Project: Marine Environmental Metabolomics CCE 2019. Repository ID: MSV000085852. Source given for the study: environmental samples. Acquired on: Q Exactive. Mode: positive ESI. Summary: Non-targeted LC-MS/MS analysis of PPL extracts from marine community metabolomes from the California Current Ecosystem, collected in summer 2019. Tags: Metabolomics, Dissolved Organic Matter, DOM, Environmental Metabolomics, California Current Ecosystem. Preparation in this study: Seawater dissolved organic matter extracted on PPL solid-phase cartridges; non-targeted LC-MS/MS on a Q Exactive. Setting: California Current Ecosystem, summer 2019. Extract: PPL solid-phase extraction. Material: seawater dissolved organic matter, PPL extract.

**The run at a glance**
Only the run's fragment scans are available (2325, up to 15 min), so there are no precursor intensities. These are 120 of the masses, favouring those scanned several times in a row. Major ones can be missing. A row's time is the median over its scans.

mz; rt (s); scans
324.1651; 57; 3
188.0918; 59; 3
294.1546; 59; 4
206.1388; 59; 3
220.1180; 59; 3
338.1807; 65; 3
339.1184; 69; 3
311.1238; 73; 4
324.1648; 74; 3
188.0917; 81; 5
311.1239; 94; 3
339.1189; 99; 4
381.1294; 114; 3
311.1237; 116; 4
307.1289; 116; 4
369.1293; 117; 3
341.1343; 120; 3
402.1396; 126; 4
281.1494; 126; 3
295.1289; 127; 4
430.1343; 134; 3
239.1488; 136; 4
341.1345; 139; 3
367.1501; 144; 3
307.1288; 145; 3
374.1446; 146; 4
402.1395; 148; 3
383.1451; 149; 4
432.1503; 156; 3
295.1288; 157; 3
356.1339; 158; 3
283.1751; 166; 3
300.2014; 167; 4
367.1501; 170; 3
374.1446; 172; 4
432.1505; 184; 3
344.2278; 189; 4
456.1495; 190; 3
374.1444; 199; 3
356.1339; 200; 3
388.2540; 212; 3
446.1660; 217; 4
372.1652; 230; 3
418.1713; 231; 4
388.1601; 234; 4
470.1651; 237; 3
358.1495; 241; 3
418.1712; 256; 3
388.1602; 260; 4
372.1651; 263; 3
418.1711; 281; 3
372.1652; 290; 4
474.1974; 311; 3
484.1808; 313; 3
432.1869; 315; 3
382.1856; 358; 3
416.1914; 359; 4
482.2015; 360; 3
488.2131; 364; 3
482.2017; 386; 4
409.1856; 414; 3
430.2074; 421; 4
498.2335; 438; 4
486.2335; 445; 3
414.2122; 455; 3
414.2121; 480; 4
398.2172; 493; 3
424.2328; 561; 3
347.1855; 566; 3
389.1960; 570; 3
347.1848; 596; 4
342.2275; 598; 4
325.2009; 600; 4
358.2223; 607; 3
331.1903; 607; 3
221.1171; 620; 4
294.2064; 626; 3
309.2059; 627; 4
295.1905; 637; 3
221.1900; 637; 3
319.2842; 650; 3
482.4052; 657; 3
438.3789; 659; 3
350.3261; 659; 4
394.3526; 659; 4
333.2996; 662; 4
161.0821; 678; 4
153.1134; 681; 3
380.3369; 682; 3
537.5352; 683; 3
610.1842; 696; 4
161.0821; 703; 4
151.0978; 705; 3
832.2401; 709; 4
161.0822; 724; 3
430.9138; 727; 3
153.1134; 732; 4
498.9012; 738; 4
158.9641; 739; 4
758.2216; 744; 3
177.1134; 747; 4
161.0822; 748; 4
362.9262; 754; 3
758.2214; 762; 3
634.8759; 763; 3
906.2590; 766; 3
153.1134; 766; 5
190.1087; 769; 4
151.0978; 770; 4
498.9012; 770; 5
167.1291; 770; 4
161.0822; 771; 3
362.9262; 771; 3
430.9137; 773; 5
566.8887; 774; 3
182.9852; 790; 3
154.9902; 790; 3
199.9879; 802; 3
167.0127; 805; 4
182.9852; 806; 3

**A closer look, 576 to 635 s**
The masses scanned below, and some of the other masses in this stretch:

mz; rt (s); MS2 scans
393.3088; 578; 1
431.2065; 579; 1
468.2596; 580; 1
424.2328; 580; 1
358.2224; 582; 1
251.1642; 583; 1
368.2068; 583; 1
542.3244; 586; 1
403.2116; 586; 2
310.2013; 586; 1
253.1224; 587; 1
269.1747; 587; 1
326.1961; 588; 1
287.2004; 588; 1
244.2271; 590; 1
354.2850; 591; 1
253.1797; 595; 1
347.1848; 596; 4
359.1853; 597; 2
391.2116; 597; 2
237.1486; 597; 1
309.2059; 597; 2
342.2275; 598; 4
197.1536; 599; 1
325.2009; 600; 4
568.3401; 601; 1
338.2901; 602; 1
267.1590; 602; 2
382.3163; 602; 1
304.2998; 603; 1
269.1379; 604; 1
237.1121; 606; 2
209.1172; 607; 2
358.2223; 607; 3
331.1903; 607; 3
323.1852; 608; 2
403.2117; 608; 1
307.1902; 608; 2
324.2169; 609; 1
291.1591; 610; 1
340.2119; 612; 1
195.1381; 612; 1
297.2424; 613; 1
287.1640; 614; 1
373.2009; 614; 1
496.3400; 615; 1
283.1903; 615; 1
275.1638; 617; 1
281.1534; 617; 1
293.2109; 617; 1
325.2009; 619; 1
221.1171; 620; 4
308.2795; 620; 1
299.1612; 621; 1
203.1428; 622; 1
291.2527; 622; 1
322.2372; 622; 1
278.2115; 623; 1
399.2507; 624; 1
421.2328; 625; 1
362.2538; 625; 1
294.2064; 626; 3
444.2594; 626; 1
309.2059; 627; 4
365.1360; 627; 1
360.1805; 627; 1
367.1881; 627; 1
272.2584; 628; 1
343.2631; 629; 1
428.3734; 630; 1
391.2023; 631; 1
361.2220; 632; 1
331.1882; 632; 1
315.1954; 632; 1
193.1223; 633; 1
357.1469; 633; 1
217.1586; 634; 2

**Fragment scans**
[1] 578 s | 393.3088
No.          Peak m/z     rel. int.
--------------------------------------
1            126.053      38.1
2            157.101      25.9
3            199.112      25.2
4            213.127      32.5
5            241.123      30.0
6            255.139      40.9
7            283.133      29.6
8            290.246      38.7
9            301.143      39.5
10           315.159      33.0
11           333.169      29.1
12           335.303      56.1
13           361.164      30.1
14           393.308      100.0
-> Ion formula probably C21H42N2NaO3+. This scan alone may not settle the call.

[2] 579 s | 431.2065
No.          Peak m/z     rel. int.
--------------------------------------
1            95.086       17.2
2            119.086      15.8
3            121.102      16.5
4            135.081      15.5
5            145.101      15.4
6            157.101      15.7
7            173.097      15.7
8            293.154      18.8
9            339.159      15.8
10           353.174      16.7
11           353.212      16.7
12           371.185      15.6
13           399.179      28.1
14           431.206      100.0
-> The ion is C24H31O7+.
Peaks: 95.086 = C7H11+; 119.086 = C9H11+; 121.102 = C9H13+; 135.081 = C9H11O+; 145.101 = C11H13+; 157.101 = C12H13+; 173.097 = C12H13O+; 293.154 = C20H21O2+; 353.212 = C23H29O3+ (loss of CH2O4); 431.206 = C24H31O7+ precursor

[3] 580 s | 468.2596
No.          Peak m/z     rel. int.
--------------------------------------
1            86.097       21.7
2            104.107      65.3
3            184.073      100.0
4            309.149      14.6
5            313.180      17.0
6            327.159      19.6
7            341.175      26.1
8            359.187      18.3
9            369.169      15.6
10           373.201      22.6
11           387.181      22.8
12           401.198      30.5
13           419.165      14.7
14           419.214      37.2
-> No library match. Formula: undetermined. Small ions: 104.107 C5H14NO+, 86.097 C5H12N+.

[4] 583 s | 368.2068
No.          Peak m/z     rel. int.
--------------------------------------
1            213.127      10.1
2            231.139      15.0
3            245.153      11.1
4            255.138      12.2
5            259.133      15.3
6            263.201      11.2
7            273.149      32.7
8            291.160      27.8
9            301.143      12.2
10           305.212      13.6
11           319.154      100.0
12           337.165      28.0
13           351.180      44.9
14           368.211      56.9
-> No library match. Formula: undetermined.

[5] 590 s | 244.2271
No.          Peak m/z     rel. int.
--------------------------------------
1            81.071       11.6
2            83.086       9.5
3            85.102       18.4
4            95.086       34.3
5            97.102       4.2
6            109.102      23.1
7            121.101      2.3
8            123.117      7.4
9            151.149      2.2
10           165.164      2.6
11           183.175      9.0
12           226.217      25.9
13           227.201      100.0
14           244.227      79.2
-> Tentatively N-lauroylethanolamine, CCCCCCCCCCCC(=O)NCCO or a related isomer (C14H29NO2, [M+H]+).
Peaks: 81.071 = C6H9+; 83.086 = C6H11+; 85.102 = C6H13+; 95.086 = C7H11+; 97.102 = C7H13+; 109.102 = C8H13+; 123.117 = C9H15+; 183.175 = C12H23O+ (loss of C2H7NO); 226.217 = C14H28NO+ (loss of H2O); 227.201 = C14H27O2+ (loss of NH3); 244.227 = C14H30NO2+ precursor

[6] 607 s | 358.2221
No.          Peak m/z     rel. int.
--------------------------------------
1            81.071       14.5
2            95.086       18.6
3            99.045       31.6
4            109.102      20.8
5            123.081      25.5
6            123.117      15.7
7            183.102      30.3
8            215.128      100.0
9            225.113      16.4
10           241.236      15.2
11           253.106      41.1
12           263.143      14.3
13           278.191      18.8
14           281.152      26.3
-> Likely formula C18H28O6 ([M+NH4]+, ion C18H32NO6+). This scan alone may not settle the call.
Peaks: 81.071 = C6H9+; 95.086 = C7H11+; 99.045 = C5H7O2+; 109.102 = C8H13+; 123.081 = C8H11O+; 123.117 = C9H15+; 183.102 = C10H15O3+; 215.128 = C11H19O4+; 225.113 = C12H17O4+

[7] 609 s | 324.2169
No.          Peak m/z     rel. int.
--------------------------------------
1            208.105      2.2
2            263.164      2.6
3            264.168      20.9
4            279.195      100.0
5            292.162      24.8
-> The ion is C18H30NO4+.

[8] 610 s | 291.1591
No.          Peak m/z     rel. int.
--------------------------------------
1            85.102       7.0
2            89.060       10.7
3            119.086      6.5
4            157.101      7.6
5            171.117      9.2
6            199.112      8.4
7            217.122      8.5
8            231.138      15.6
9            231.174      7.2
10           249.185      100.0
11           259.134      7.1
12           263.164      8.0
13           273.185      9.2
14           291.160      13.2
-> The ion is C17H23O4+. Some main peaks are unassigned, so the spectrum may be mixed.

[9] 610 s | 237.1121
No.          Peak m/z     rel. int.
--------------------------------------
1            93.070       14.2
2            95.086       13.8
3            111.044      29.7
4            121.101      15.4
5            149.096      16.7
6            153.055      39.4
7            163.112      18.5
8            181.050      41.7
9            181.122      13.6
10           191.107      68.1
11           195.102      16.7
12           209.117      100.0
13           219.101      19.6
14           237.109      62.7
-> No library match. Formula: undetermined. Neutral losses: CO to 209.117, CH2O2 to 191.107, C4H8 to 181.050, C2H2O3 to 163.112. Small ions: 163.112 C11H15O+, 153.055 C8H9O3+, 121.101 C9H13+, 111.044 C6H7O2+, 95.086 C7H11+, 93.070 C7H9+.

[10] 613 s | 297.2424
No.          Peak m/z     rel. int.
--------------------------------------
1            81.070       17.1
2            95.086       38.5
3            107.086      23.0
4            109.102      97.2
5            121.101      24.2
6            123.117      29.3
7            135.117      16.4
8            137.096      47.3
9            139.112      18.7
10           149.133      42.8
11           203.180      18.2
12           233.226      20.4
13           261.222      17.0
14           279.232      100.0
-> Likely formula C18H32O3 ([M+H]+, ion C18H33O3+).
Peaks: 81.070 = C6H9+; 95.086 = C7H11+; 107.086 = C8H11+; 109.102 = C8H13+; 121.101 = C9H13+; 123.117 = C9H15+; 135.117 = C10H15+; 137.096 = C9H13O+; 139.112 = C9H15O+; 149.133 = C11H17+; 203.180 = C15H23+; 233.226 = C17H29+ (loss of CH2O2 + H2O); 261.222 = C18H29O+ (loss of 2 H2O)

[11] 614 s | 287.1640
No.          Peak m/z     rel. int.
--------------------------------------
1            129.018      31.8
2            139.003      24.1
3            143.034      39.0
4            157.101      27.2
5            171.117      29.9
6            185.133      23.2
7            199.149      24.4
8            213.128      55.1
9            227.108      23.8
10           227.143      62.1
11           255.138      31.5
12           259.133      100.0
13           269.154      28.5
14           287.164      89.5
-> The ion is C18H23O3+. This scan alone may not settle the call.
Peaks: 157.101 = C12H13+; 171.117 = C13H15+; 185.133 = C14H17+; 199.149 = C15H19+ (loss of C3H4O3); 213.128 = C15H17O+ (loss of C3H6O2); 227.108 = C15H15O2+ (loss of C3H8O); 255.138 = C17H19O2+ (loss of CH4O); 259.133 = C16H19O3+ (loss of C2H4); 269.154 = C18H21O2+ (loss of H2O); 287.164 = C18H23O3+ precursor

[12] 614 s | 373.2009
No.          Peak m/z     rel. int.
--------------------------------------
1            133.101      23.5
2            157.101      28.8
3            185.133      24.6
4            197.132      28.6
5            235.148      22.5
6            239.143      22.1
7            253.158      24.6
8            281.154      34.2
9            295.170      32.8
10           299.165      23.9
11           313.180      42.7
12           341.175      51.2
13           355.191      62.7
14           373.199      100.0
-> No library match. Formula: undetermined. Neutral losses: H2O to 355.191, CH4O to 341.175. Small ions: 157.101 C12H13+, 133.101 C10H13+.

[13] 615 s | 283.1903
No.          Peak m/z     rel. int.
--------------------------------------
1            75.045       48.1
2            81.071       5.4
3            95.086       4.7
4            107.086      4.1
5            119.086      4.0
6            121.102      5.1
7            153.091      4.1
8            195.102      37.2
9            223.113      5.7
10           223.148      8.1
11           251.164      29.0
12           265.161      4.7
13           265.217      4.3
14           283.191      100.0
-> Likely formula C16H26O4 ([M+H]+, ion C16H27O4+).
Peaks: 75.045 = C3H7O2+; 81.071 = C6H9+; 95.086 = C7H11+; 107.086 = C8H11+; 119.086 = C9H11+; 121.102 = C9H13+; 153.091 = C9H13O2+; 195.102 = C11H15O3+ (loss of C5H12O); 251.164 = C15H23O3+ (loss of CH4O); 283.191 = C16H27O4+ precursor

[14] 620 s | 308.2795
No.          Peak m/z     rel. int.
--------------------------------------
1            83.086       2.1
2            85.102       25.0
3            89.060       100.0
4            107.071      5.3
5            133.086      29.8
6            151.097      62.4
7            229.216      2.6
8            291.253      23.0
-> Tentatively 2-[2-(2-decoxyethoxy)ethoxy]ethanol, CCCCCCCCCCOCCOCCOCCO or a related isomer (C16H34O4, [M+NH4]+). Likely class: Organooxygen compounds.
Peaks: 85.102 = C6H13+; 107.071 = C4H11O3+; 151.097 = C6H15O4+

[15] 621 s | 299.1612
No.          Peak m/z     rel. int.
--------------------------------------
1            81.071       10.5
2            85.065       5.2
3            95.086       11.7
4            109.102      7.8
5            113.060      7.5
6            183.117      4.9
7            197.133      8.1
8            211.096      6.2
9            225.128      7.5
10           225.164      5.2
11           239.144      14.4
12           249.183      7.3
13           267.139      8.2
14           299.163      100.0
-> Ion formula probably C17H24NaO3+.
Peaks: 81.071 = C6H9+; 85.065 = C5H9O+; 95.086 = C7H11+; 109.102 = C8H13+; 113.060 = C6H9O2+; 183.117 = C14H15+; 197.133 = C15H17+; 225.128 = C16H17O+; 225.164 = C17H21+; 239.144 = C17H19O+; 299.163 = C17H24NaO3+ precursor

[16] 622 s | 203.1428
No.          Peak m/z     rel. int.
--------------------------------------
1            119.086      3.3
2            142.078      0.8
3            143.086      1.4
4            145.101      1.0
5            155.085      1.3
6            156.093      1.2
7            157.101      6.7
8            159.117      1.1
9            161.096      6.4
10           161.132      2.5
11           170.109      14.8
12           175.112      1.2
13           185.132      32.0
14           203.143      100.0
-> Likely formula C14H18O ([M+H]+, ion C14H19O+).
Peaks: 119.086 = C9H11+ (loss of C5H8O); 143.086 = C11H11+ (loss of C3H8O); 155.085 = C12H11+; 157.101 = C12H13+ (loss of C2H6O); 161.096 = C11H13O+ (loss of C3H6); 161.132 = C12H17+ (loss of C2H2O); 170.109 = C13H14+•; 185.132 = C14H17+ (loss of H2O); 203.143 = C14H19O+ precursor

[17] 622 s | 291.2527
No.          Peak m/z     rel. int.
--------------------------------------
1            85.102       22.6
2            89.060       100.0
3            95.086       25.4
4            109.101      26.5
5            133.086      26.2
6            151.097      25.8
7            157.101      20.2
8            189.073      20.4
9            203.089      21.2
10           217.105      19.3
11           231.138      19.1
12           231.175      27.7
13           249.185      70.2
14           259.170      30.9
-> Elutes with scan 14, and the two masses fit one molecule, C16H34O4, as [M+NH4]+ there and [M+H]+ here. That would make the ion C16H35O4+.

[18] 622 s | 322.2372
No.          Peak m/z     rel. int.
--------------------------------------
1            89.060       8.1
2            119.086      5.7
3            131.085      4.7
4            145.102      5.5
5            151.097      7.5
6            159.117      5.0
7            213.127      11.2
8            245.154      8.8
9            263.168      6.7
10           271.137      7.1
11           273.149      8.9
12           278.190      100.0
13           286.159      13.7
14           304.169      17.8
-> Likely formula C19H28O3 ([M+NH4]+, ion C19H32NO3+).

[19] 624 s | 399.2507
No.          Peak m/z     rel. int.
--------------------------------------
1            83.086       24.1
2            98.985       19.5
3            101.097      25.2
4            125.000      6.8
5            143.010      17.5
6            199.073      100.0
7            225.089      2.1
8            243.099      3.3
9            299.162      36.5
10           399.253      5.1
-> Tri(butoxyethyl)phosphate, CCCCOCCOP(=O)(OCCOCCCC)OCCOCCCC; C18H39O7P, [M+H]+. No standard was run. Likely class: Organic phosphoric acids and derivatives.
Peaks: 83.086 = C6H11+; 98.985 = H4O4P+; 101.097 = C6H13O+ from *CCOCCCC; 125.000 = C2H6O4P+; 143.010 = C2H8O5P+; 199.073 = C6H16O5P+; 399.253 = C18H40O7P+ precursor
Possible structures for C18H39O7P [M+H]+ (probability): Tri(butoxyethyl)phosphate, CCCCOCCOP(=O)(OCCOCCCC)OCCOCCCC (90%); none of these (10%)

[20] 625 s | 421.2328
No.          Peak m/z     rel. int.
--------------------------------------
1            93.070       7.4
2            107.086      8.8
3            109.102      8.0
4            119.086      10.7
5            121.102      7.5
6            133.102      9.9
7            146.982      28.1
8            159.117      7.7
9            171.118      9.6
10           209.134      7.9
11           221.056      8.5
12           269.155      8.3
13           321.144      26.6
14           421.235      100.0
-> Comes out with scan 19, and together they fit one molecule, C18H39O7P, as [M+H]+ there and [M+Na]+ here. [M+Na]+ of C18H39O7P, probably Tri(butoxyethyl)phosphate, CCCCOCCOP(=O)(OCCOCCCC)OCCOCCCC. Likely class: Organic phosphoric acids and derivatives. This scan alone may not settle the call.
Peaks: 93.070 = C7H9+; 107.086 = C8H11+; 109.102 = C8H13+; 119.086 = C9H11+; 121.102 = C9H13+; 133.102 = C10H13+; 146.982 = C2H5NaO4P+; 159.117 = C12H15+; 171.118 = C13H15+; 209.134 = C16H17+; 221.056 = C6H15NaO5P+; 321.144 = C12H27NaO6P+; 421.235 = C18H39NaO7P+ precursor
Possible structures for C18H39O7P [M+Na]+ (probability): Tri(butoxyethyl)phosphate, CCCCOCCOP(=O)(OCCOCCCC)OCCOCCCC (77%); tris[2-(2-methylpropoxy)ethyl] phosphate, CC(C)COCCOP(=O)(OCCOCC(C)C)OCCOCC(C)C (4%); none of these (19%)

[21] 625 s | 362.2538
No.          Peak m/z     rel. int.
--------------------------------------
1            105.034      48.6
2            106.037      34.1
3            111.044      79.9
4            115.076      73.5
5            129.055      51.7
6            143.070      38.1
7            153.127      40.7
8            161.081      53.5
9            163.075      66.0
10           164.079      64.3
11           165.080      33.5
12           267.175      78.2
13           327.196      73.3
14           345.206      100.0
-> The ion is C18H36NO6+.
Peaks: 105.034 = C7H5O+; 111.044 = C6H7O2+; 115.076 = C6H11O2+; 129.055 = C6H9O3+; 143.070 = C7H11O3+; 153.127 = C10H17O+; 161.081 = C7H13O4+; 163.075 = C10H11O2+

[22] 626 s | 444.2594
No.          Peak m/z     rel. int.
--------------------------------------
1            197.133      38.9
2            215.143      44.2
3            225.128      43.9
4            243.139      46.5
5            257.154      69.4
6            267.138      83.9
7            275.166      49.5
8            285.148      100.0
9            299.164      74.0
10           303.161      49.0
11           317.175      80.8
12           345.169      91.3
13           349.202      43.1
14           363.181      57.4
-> Likely formula C22H34O8 ([M+NH4]+, ion C22H38NO8+).
Peaks: 197.133 = C15H17+; 215.143 = C15H19O+; 225.128 = C16H17O+; 243.139 = C16H19O2+; 299.164 = C19H23O3+; 317.175 = C19H25O4+; 349.202 = C20H29O5+; 363.181 = C20H27O6+

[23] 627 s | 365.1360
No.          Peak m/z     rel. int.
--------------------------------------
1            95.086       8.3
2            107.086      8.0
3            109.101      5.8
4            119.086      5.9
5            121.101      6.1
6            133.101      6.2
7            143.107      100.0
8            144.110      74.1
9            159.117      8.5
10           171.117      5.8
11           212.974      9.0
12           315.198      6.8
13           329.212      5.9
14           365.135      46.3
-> Likely formula C20H22O5 ([M+Na]+, ion C20H22NaO5+).
Peaks: 95.086 = C7H11+; 107.086 = C8H11+; 109.101 = C8H13+; 119.086 = C9H11+; 121.101 = C9H13+; 133.101 = C10H13+; 143.107 = C8H15O2+; 159.117 = C12H15+; 171.117 = C13H15+; 365.135 = C20H22NaO5+ precursor

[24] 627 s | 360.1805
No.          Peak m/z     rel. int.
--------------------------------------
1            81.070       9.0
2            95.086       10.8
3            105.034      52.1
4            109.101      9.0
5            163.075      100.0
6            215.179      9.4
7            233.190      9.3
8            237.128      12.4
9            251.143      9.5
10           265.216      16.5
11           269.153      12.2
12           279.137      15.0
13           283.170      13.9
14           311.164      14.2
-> Elutes with scan 23, and the two masses fit one molecule, C20H22O5, as [M+Na]+ there and [M+NH4]+ here. That would make the ion C20H26NO5+.
Peaks: 81.070 = C6H9+; 95.086 = C7H11+; 105.034 = C7H5O+; 109.101 = C8H13+; 163.075 = C10H11O2+; 237.128 = C17H17O+; 251.143 = C18H19O+; 283.170 = C19H23O2+ (loss of CH3NO3)

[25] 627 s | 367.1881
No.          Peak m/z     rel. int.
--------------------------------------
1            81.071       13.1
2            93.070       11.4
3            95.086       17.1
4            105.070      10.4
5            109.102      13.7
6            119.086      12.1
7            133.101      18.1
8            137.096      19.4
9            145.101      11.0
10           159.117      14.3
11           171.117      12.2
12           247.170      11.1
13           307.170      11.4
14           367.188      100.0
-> Ion formula probably C21H28NaO4+.
Peaks: 81.071 = C6H9+; 93.070 = C7H9+; 95.086 = C7H11+; 105.070 = C8H9+; 109.102 = C8H13+; 119.086 = C9H11+; 133.101 = C10H13+; 137.096 = C9H13O+; 145.101 = C11H13+; 159.117 = C12H15+; 171.117 = C13H15+; 247.170 = C16H23O2+; 307.170 = C21H23O2+; 367.188 = C21H28NaO4+ precursor

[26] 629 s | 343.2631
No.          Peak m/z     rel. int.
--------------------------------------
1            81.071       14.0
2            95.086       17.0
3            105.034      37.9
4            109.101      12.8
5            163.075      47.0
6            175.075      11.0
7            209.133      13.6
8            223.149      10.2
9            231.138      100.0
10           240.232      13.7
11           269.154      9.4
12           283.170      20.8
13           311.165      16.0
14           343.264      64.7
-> The ion is C23H35O2+.
Peaks: 81.071 = C6H9+; 95.086 = C7H11+; 105.034 = C7H5O+; 109.101 = C8H13+; 163.075 = C10H11O2+; 175.075 = C11H11O2+; 231.138 = C15H19O2+; 343.264 = C23H35O2+ precursor

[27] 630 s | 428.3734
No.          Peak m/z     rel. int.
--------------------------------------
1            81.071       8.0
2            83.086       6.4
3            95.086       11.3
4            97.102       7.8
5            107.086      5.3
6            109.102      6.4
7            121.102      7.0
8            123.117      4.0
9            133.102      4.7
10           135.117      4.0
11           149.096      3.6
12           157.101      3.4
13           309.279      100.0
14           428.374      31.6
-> Likely formula C25H50NO4 ([M]+, ion C25H50NO4+).

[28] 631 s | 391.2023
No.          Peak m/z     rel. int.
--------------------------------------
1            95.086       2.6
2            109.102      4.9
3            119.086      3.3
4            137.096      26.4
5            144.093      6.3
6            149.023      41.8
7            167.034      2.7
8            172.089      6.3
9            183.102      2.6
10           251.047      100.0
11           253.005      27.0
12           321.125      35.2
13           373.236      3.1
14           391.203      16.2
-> Likely formula C22H31O4P ([M+H]+, ion C22H32O4P+). Likely class: Organic phosphoric acids and derivatives.
Peaks: 109.102 = C8H13+; 137.096 = C9H13O+; 251.047 = C12H12O4P+; 391.203 = C22H32O4P+ precursor
Possible structures for C22H31O4P [M+H]+ (probability): bis[4-(2-methylbutan-2-yl)phenyl] hydrogen phosphate, CCC(C)(C)c1ccc(OP(=O)(O)Oc2ccc(C(C)(C)CC)cc2)cc1 (11%); none of these (89%)

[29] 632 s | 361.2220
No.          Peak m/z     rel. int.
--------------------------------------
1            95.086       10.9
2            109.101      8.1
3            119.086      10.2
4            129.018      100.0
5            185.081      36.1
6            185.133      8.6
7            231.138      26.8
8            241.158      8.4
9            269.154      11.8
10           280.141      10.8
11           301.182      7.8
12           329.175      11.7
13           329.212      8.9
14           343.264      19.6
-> Tentatively Tributyl citrate, CCCCOC(=O)CC(O)(CC(=O)OCCCC)C(=O)OCCCC or a related isomer (C18H32O7, [M+H]+). This scan alone may not settle the call.
Peaks: 95.086 = C7H11+; 109.101 = C8H13+; 119.086 = C9H11+; 129.018 = C5H5O4+; 185.081 = C9H13O4+; 185.133 = C14H17+; 231.138 = C15H19O2+

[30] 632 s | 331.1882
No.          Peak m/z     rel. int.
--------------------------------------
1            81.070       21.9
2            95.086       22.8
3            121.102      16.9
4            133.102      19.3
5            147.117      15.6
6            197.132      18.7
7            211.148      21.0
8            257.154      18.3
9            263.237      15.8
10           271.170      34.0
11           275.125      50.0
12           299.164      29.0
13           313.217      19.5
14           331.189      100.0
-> Likely formula C18H28O4 ([M+Na]+, ion C18H28NaO4+). This ion alone may not settle the call.
Peaks: 81.070 = C6H9+; 95.086 = C7H11+; 121.102 = C9H13+; 133.102 = C10H13+; 147.117 = C11H15+; 257.154 = C17H21O2+; 271.170 = C18H23O2+; 275.125 = C14H20NaO4+ (loss of C4H8); 331.189 = C18H28NaO4+ precursor

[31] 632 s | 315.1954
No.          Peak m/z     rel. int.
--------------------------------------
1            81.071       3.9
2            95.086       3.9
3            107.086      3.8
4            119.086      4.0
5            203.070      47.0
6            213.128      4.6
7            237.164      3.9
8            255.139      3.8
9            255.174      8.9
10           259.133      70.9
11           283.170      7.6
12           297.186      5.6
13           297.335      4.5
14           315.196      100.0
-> Likely formula C20H26O3 ([M+H]+, ion C20H27O3+).
Peaks: 81.071 = C6H9+; 95.086 = C7H11+; 107.086 = C8H11+; 119.086 = C9H11+; 203.070 = C12H11O3+; 213.128 = C15H17O+; 237.164 = C18H21+ (loss of C2H6O3); 255.139 = C17H19O2+ (loss of C3H8O); 255.174 = C18H23O+ (loss of C2H4O2); 259.133 = C16H19O3+ (loss of C4H8); 283.170 = C19H23O2+ (loss of CH4O); 297.186 = C20H25O2+ (loss of H2O); 315.196 = C20H27O3+ precursor

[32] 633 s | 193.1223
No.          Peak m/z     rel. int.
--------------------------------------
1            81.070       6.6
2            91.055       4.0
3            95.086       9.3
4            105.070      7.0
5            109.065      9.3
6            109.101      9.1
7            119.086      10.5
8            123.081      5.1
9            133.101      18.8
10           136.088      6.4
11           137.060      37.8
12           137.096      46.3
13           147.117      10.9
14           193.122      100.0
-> Likely formula C12H16O2 ([M+H]+, ion C12H17O2+).
Peaks: 81.070 = C6H9+; 91.055 = C7H7+; 95.086 = C7H11+ (loss of C5H6O2); 105.070 = C8H9+ (loss of C4H8O2); 109.065 = C7H9O+ (loss of C5H8O); 109.101 = C8H13+ (loss of C4H4O2); 119.086 = C9H11+ (loss of C3H6O2); 123.081 = C8H11O+ (loss of C4H6O); 133.101 = C10H13+ (loss of C2H4O2); 136.088 = C9H12O+•; 137.060 = C8H9O2+ (loss of C4H8); 137.096 = C9H13O+ (loss of C3H4O); 147.117 = C11H15+ (loss of CH2O2); 193.122 = C12H17O2+ precursor

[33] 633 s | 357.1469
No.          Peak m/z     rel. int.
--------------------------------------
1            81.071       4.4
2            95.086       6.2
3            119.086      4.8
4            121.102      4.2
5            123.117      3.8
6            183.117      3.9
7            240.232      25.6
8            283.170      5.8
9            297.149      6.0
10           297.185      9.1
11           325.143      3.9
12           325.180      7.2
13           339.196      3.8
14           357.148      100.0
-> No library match. Formula: undetermined. Small ions: 123.117 C9H15+, 121.102 C9H13+, 119.086 C9H11+, 95.086 C7H11+, 81.071 C6H9+.

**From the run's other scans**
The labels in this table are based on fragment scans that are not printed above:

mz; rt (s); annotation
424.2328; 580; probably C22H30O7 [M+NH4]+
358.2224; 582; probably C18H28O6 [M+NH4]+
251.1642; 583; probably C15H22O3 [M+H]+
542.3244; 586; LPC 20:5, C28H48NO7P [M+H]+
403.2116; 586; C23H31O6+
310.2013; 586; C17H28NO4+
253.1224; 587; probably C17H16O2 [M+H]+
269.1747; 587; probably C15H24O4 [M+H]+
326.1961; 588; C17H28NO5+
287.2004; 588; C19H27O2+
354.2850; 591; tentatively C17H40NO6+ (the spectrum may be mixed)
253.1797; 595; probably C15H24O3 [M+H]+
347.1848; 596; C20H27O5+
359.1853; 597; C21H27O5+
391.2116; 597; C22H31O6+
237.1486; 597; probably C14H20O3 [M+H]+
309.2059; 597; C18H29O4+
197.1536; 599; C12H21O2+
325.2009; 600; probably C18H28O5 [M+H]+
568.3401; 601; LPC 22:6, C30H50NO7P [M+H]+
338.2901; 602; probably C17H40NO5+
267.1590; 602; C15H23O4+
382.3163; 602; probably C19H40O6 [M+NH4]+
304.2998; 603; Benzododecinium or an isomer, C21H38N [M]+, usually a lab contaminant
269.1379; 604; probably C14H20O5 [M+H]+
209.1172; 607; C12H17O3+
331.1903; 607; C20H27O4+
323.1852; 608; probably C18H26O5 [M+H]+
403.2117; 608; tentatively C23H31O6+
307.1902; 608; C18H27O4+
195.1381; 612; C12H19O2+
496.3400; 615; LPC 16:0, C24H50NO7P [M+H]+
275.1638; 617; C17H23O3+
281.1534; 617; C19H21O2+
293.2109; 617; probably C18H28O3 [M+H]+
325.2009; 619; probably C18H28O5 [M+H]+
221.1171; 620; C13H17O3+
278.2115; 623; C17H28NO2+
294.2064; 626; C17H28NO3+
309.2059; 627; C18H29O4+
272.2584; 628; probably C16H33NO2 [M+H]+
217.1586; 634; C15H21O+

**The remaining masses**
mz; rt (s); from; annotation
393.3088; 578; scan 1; tentatively C21H42N2NaO3+
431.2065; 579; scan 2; C24H31O7+
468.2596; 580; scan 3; no label
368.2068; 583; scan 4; no label
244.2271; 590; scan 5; tentatively N-lauroylethanolamine or an isomer, C14H29NO2 [M+H]+
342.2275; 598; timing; probably [M+NH4]+ of the molecule that gives 325.2009 (C18H28O5)
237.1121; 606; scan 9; no label
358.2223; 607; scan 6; probably C18H28O6 [M+NH4]+
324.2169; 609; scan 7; probably C18H30NO4+
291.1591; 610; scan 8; probably C17H23O4+ (the spectrum may be mixed)
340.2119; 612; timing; probably [M+NH4]+ of the molecule that gives 323.1852 (C18H26O5)
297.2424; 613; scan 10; probably C18H32O3 [M+H]+
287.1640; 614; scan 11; probably C18H23O3+
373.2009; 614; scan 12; no label
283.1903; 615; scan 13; probably C16H26O4 [M+H]+
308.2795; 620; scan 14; tentatively 2-[2-(2-decoxyethoxy)ethoxy]ethanol or an isomer, C16H34O4 [M+NH4]+, usually a lab contaminant
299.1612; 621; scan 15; tentatively C17H24NaO3+
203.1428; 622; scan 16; probably C14H18O [M+H]+
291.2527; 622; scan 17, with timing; probably [M+H]+ of the molecule that gives 308.2795 (tentatively 2-[2-(2-decoxyethoxy)ethoxy]ethanol or an isomer), usually a lab contaminant
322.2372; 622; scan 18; probably C19H28O3 [M+NH4]+
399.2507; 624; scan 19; Tri(butoxyethyl)phosphate, C18H39O7P [M+H]+, usually a lab contaminant
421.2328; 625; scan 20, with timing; probably [M+Na]+ of the molecule that gives 399.2507 (Tri(butoxyethyl)phosphate), usually a lab contaminant
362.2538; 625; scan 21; C18H36NO6+
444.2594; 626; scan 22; probably C22H34O8 [M+NH4]+
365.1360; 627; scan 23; probably C20H22O5 [M+Na]+
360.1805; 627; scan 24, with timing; probably [M+NH4]+ of the molecule that gives 365.1360 (C20H22O5)
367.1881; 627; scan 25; tentatively C21H28NaO4+
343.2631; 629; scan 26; C23H35O2+
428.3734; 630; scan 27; probably C25H50NO4 [M]+
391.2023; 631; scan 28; probably C22H31O4P [M+H]+
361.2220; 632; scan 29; tentatively Tributyl citrate or an isomer, C18H32O7 [M+H]+, usually a lab contaminant
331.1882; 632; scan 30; probably C18H28O4 [M+Na]+
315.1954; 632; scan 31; probably C20H26O3 [M+H]+
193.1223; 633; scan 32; probably C12H16O2 [M+H]+
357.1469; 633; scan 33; no label

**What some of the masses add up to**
- At 600 s, 2 masses probably come from one molecule, C18H28O5: 325.2009 [M+H]+ and 342.2275 [M+NH4]+.
- At 608 s, 2 masses probably come from one molecule, C18H26O5: 323.1852 [M+H]+ and 340.2119 [M+NH4]+.
- At 620 s, 2 masses probably come from one molecule, tentatively 2-[2-(2-decoxyethoxy)ethoxy]ethanol or an isomer (C16H34O4), usually a lab contaminant: 308.2795 [M+NH4]+ and 291.2527 [M+H]+.
- At 624 s, 2 masses probably come from one molecule, Tri(butoxyethyl)phosphate (C18H39O7P), usually a lab contaminant: 399.2507 [M+H]+ and 421.2328 [M+Na]+.
- At 627 s, 2 masses probably come from one molecule, C20H22O5: 365.1360 [M+Na]+ and 360.1805 [M+NH4]+.